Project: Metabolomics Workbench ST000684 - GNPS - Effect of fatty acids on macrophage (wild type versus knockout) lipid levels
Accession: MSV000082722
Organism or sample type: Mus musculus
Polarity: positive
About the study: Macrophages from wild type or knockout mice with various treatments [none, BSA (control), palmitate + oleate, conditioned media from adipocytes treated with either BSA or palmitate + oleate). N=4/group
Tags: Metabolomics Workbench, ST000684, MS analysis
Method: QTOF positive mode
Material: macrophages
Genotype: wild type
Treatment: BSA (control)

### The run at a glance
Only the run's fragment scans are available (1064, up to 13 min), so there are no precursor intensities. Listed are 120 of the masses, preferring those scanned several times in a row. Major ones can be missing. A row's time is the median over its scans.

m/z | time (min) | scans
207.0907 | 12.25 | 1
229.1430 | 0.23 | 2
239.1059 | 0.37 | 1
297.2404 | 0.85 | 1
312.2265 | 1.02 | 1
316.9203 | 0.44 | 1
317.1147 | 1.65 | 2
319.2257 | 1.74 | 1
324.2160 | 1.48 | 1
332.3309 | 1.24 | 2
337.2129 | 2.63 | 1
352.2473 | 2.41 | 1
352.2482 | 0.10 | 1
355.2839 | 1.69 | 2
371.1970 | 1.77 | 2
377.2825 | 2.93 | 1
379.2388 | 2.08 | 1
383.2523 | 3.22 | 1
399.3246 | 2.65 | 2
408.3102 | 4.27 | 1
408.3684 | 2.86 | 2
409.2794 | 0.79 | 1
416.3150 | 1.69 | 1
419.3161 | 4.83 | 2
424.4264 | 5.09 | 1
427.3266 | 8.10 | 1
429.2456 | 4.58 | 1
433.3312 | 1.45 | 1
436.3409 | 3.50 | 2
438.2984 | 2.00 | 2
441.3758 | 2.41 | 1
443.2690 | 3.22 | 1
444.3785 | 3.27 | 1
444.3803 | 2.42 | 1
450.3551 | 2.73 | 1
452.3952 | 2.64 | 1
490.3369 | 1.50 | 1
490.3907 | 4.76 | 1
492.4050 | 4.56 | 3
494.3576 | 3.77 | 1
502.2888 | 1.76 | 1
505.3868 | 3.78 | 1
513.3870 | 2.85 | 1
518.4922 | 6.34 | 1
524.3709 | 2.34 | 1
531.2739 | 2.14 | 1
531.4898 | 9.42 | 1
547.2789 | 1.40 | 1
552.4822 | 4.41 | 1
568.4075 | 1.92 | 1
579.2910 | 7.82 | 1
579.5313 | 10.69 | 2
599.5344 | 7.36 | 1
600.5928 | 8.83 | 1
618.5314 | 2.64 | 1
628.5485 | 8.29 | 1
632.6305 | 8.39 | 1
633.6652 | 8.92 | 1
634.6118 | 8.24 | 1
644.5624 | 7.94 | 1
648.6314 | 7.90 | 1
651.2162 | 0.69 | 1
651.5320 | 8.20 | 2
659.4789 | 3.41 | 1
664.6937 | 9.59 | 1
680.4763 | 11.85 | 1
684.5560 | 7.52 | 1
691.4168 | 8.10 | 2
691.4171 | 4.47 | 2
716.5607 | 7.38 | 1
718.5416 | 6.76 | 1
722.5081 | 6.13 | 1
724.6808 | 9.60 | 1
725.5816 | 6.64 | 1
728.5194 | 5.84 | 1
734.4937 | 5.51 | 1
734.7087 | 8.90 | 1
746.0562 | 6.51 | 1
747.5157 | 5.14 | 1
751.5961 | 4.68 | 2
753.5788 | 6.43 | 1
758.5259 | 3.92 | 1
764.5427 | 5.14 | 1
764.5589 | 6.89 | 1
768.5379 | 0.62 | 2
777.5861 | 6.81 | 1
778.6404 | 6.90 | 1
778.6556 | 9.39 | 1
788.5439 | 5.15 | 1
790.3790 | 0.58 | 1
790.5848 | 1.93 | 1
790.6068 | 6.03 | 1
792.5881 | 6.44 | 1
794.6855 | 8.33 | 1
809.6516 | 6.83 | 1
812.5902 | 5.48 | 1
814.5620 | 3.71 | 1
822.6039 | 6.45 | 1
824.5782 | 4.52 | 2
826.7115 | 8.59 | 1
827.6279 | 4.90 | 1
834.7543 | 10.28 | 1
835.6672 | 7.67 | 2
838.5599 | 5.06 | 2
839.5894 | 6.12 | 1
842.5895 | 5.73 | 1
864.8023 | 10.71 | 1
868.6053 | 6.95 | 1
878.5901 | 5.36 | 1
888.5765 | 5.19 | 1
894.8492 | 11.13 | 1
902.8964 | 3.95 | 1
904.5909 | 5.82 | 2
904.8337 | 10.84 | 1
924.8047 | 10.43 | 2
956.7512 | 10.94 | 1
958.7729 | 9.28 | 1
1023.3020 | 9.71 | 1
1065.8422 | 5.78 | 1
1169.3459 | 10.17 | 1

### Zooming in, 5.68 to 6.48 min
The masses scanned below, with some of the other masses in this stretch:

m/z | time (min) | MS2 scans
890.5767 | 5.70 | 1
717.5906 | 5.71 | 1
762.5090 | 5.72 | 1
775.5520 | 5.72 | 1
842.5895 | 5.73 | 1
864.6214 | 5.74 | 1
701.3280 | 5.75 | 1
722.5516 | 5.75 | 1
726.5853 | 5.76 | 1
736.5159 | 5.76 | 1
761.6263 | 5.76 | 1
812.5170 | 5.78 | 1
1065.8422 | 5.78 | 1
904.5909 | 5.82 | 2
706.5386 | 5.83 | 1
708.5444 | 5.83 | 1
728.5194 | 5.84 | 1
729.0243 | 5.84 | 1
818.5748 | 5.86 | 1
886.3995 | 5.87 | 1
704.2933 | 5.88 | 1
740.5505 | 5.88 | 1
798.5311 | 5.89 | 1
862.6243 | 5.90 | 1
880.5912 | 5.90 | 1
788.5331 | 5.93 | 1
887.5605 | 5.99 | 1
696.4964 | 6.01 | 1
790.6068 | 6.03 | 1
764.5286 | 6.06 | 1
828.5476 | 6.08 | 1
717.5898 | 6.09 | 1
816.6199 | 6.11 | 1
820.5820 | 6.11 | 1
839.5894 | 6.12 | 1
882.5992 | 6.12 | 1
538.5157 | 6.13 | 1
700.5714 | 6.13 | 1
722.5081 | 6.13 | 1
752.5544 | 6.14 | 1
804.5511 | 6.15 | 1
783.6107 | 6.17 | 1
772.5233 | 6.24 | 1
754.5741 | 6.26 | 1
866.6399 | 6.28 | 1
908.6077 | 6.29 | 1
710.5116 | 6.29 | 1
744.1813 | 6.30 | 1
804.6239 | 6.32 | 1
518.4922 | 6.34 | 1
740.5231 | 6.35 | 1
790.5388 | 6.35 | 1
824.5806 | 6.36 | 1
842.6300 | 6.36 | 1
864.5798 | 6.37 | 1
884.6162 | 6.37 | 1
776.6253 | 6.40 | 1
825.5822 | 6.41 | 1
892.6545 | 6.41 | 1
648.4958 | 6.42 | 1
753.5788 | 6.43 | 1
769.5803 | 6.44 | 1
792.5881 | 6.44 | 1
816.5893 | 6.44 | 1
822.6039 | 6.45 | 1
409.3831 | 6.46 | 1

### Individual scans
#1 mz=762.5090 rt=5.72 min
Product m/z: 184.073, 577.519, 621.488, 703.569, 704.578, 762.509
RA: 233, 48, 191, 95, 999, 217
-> Composition C43H73NO8P+; not identified further. Much of the strong signal is not assigned to this ion.

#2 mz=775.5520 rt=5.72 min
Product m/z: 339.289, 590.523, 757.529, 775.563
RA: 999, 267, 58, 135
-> Tentative composition C42H80O10P+.
Peak formulas, by exact mass: m/z 339.289 C21H39O3+; m/z 590.523 C38H70O4+•

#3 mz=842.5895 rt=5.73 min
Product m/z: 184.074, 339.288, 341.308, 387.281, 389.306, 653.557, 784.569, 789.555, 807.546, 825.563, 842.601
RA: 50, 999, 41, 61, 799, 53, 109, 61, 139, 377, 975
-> Composition C46H85NO10P+; not identified further. Estimated probability 0.98. Likely class: Glycerophospholipids.
Peak formulas, by exact mass: m/z 339.288 C21H39O3+; m/z 825.563 C46H82O10P+ (loss of NH3)

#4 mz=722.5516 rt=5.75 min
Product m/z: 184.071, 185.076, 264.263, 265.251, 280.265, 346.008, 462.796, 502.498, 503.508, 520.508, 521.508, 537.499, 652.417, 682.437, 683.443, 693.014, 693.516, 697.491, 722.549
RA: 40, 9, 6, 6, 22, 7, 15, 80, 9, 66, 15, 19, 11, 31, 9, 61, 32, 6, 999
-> Likely the lipid PC O-34:4 (C42H78NO7P, [M+H-H2O]+).

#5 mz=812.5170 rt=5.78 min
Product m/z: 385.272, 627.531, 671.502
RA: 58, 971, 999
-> Tentative composition C47H75NO8P+. Estimated probability 0.61. Likely class: Glycerophospholipids.
Peak formulas, by exact mass: m/z 627.531 C41H71O4+ (loss of C6H4NO4P); m/z 671.502 C45H67O4+ (loss of C2H8NO4P)

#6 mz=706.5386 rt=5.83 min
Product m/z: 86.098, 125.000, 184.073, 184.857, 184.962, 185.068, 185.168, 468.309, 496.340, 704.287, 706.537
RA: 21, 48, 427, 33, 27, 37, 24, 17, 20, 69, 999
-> Level 3: PC 30:0 | C38H76NO8P | [M+H]+.
Peak formulas, by exact mass: m/z 125.000 C2H6O4P+; m/z 184.073 C5H15NO4P+; m/z 468.309 C22H47NO7P+; m/z 496.340 C24H51NO7P+; m/z 706.537 precursor

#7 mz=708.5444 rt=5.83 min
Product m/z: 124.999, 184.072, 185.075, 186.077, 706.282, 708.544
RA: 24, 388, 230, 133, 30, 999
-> Likely the lipid PC 30:0 (C38H76NO8P, [M+H]+). The selected precursor is its M+2 isotope peak. Estimated probability 0.88.

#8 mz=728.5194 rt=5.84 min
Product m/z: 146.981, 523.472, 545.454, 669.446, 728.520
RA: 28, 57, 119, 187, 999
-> Comes out with scan 6, and the two masses fit one molecule, C38H76NO8P, as [M+H]+ there and [M+Na]+ here. So this ion is probably C38H76NNaO8P+.
Peak formulas, by exact mass: m/z 146.981 C2H5NaO4P+; m/z 523.472 C33H63O4+; m/z 669.446 C35H67NaO8P+ (loss of C3H9N); m/z 728.520 precursor

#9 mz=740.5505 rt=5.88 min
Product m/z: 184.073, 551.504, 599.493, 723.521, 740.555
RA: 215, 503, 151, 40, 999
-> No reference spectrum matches. Candidate ion formulas, none certain: C44H75N3O4P+, score 0.10.

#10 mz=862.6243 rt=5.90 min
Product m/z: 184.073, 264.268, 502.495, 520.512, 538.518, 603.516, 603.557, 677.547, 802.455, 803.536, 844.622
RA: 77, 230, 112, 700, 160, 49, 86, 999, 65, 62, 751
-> Composition C46H88NO13+; not identified further. This scan alone may not settle the call.

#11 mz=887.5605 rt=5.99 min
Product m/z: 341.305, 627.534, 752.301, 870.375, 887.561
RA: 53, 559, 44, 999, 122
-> Composition C47H84O13P+; not identified further. Much of the strong signal is not assigned to this ion.

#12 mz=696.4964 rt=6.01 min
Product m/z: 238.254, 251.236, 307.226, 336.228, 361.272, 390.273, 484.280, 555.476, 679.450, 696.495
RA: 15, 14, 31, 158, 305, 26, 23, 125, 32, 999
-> A weak lead: PE O-34:5, C39H70NO7P, [M+H]+. Estimated probability 0.54.
Peak formulas, by exact mass: m/z 251.236 C17H31O+; m/z 307.226 C19H31O3+; m/z 336.228 C16H35NO4P+; m/z 361.272 C23H37O3+; m/z 484.280 C25H43NO6P+; m/z 555.476 C37H63O3+ (loss of C2H8NO4P); m/z 696.495 precursor

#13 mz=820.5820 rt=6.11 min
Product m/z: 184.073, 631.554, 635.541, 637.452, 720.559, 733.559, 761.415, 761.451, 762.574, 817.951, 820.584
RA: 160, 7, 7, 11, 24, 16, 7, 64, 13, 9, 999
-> Tentative composition C47H83NO8P+. Estimated probability 0.82.
Peak formulas, by exact mass: m/z 184.073 C5H15NO4P+; m/z 720.559 C46H74NO5+; m/z 762.574 C45H81NO6P+ (loss of C2H2O2); m/z 820.584 precursor

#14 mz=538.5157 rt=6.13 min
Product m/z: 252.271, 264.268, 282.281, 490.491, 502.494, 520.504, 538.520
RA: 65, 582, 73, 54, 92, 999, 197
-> Composition C34H68NO3+; not identified further. This ion alone may not settle the call.

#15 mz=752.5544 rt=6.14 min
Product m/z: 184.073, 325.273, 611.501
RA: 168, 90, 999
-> Tentative composition C43H79NO7P+.
Peak formulas, by exact mass: m/z 184.073 C5H15NO4P+; m/z 325.273 C20H37O3+

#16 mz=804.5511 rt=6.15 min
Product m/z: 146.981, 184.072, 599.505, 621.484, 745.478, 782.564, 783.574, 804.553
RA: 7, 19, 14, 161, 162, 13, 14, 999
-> C44H80NNaO8P+; most likely C44H80NO8P as [M+Na]+. No structure assigned. Estimated probability 0.74. Likely class: Glycerophospholipids.
Peak formulas, by exact mass: m/z 146.981 C2H5NaO4P+; m/z 745.478 C41H71NaO8P+ (loss of C3H9N); m/z 804.553 precursor

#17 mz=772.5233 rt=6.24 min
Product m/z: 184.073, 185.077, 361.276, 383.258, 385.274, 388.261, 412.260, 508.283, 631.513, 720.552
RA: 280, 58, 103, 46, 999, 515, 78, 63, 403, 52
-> Tentative composition C45H75NO7P+. This scan alone may not settle the call. Estimated probability 0.70.
Peak formulas, by exact mass: m/z 184.073 C5H15NO4P+; m/z 361.276 C26H35N+•; m/z 383.258 C25H35O3+; m/z 385.274 C25H37O3+; m/z 508.283 C27H43NO6P+

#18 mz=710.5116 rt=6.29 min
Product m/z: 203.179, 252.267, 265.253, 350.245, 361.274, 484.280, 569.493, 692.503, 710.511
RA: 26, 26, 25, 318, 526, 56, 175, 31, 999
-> Tentative composition C40H73NO7P+.
Peak formulas, by exact mass: m/z 203.179 C15H23+; m/z 252.267 C17H34N+; m/z 265.253 C18H33O+; m/z 350.245 C17H37NO4P+; m/z 361.274 C23H37O3+; m/z 484.280 C25H43NO6P+; m/z 569.493 C38H65O3+ (loss of C2H8NO4P); m/z 692.503 C40H71NO6P+ (loss of H2O); m/z 710.511 precursor

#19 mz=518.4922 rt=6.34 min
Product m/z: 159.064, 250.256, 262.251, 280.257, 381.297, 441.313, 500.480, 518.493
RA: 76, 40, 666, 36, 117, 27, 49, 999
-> C34H64NO2+; most likely C34H65NO3 as [M+H-H2O]+. No structure assigned. This scan alone may not settle the call. Estimated probability 0.93.
Peak formulas, by exact mass: m/z 262.251 C18H32N+; m/z 500.480 C34H62NO+ (loss of H2O); m/z 518.493 precursor

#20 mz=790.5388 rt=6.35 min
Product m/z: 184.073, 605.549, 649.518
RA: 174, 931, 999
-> Tentative composition C45H77NO8P+. Estimated probability 0.89. Likely class: Glycerophospholipids.
Peak formulas, by exact mass: m/z 184.073 C5H15NO4P+; m/z 605.549 C39H73O4+ (loss of C6H4NO4P); m/z 649.518 C43H69O4+ (loss of C2H8NO4P)

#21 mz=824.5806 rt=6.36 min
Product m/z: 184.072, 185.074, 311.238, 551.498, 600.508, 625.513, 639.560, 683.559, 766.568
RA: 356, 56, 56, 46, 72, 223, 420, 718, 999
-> Tentative composition C46H83NO9P+. Estimated probability 0.74.
Peak formulas, by exact mass: m/z 184.072 C5H15NO4P+; m/z 600.508 C35H71NO4P+; m/z 683.559 C44H75O5+ (loss of C2H8NO4P); m/z 766.568 C44H81NO7P+ (loss of C2H2O2)

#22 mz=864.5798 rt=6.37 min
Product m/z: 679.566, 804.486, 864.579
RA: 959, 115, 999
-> Tentative composition C48H83NO10P+. Estimated probability 0.88. Likely class: Glycerophospholipids.

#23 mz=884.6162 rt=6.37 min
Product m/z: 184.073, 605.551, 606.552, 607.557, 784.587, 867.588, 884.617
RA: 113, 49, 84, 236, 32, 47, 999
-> A weak lead: PC 44:9, C52H86NO8P, [M+H]+. Estimated probability 0.64.
Peak formulas, by exact mass: m/z 184.073 C5H15NO4P+; m/z 605.551 C39H73O4+; m/z 867.588 C52H84O8P+ (loss of NH3); m/z 884.617 precursor

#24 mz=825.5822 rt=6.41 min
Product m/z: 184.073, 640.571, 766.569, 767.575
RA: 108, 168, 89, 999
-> Tentative composition C46H83NO9P+. The selected precursor is its M+1 isotope peak.

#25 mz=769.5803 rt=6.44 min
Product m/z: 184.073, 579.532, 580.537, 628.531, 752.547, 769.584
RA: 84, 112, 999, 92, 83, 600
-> Tentative composition C40H83NO10P+. The selected precursor is its M+1 isotope peak.

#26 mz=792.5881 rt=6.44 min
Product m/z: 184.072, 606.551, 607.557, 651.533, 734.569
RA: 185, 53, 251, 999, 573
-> A weak lead: PC O-38:6, C46H82NO7P, [M+H]+. This scan alone may not settle the call. Estimated probability 0.70.
Peak formulas, by exact mass: m/z 184.072 C5H15NO4P+

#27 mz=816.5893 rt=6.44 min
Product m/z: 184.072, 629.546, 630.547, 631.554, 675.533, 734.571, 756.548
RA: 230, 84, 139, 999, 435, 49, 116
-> C48H83NO7P+; most likely C48H82NO7P as [M+H]+. No structure assigned. This scan alone may not settle the call. Estimated probability 0.77.
Peak formulas, by exact mass: m/z 184.072 C5H15NO4P+; m/z 629.546 C41H73O4+ (loss of C7H10NO3P); m/z 630.547 C40H72NO4+ (loss of C8H11O3P)

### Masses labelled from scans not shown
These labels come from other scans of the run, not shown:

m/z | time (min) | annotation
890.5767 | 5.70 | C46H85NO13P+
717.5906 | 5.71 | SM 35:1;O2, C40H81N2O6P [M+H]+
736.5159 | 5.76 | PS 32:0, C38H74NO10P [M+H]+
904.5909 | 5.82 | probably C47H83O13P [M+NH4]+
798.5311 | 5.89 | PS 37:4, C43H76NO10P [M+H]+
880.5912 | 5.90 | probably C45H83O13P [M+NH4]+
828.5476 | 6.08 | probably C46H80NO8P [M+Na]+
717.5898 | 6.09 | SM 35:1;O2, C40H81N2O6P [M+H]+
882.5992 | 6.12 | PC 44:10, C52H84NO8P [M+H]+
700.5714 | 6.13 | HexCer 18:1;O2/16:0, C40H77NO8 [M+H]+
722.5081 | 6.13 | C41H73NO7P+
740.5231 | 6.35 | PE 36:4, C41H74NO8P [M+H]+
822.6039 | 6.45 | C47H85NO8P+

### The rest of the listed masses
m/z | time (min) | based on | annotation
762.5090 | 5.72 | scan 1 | probably C43H73NO8P+ (the spectrum may be mixed)
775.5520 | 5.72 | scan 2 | tentatively C42H80O10P+
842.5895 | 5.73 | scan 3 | C46H85NO10P+
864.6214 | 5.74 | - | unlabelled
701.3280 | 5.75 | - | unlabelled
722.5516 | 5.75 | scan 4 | likely PC O-34:4, C42H78NO7P [M+H-H2O]+
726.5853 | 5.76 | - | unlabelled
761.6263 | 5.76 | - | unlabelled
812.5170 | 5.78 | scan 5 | tentatively C47H75NO8P+
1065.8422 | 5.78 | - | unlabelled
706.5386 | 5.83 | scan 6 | PC 30:0, C38H76NO8P [M+H]+
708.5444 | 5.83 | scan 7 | perhaps an isotope peak of C38H77NO8P+
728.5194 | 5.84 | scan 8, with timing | probably [M+Na]+ of the molecule that gives 706.5386 (PC 30:0)
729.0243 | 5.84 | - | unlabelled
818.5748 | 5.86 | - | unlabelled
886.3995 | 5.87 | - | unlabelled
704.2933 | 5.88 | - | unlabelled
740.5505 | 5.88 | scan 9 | unlabelled
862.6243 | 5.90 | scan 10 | probably C46H88NO13+
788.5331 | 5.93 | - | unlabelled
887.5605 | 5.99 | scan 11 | probably C47H84O13P+ (the spectrum may be mixed)
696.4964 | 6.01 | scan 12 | tentatively PE O-34:5, C39H70NO7P [M+H]+
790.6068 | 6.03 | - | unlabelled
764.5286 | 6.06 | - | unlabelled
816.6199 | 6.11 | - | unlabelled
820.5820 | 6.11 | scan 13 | tentatively C47H83NO8P+
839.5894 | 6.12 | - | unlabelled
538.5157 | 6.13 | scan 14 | probably C34H68NO3+
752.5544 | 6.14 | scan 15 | tentatively C43H79NO7P+
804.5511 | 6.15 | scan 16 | probably C44H80NO8P [M+Na]+
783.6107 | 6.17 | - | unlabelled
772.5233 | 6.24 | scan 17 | tentatively C45H75NO7P+
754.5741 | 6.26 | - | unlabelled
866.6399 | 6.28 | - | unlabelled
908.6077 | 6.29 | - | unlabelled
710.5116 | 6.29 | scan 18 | tentatively C40H73NO7P+
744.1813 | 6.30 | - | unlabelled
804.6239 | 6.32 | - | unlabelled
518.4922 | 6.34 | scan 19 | probably C34H65NO3 [M+H-H2O]+
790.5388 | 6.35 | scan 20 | tentatively C45H77NO8P+
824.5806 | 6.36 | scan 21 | tentatively C46H83NO9P+
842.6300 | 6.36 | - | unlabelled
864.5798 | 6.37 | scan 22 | tentatively C48H83NO10P+
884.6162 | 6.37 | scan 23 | tentatively PC 44:9, C52H86NO8P [M+H]+
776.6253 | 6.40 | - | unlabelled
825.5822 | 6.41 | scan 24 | perhaps an isotope peak of C46H83NO9P+
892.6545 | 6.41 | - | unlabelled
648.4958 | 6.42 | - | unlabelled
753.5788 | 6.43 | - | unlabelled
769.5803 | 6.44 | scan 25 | perhaps an isotope peak of C40H83NO10P+
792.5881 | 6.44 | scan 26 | tentatively PC O-38:6, C46H82NO7P [M+H]+
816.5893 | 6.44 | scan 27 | probably C48H82NO7P [M+H]+
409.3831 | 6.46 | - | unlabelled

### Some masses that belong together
- At 5.83 min, 2 masses probably come from one molecule, PC 30:0 (C38H76NO8P): 706.5386 [M+H]+ and 728.5194 [M+Na]+.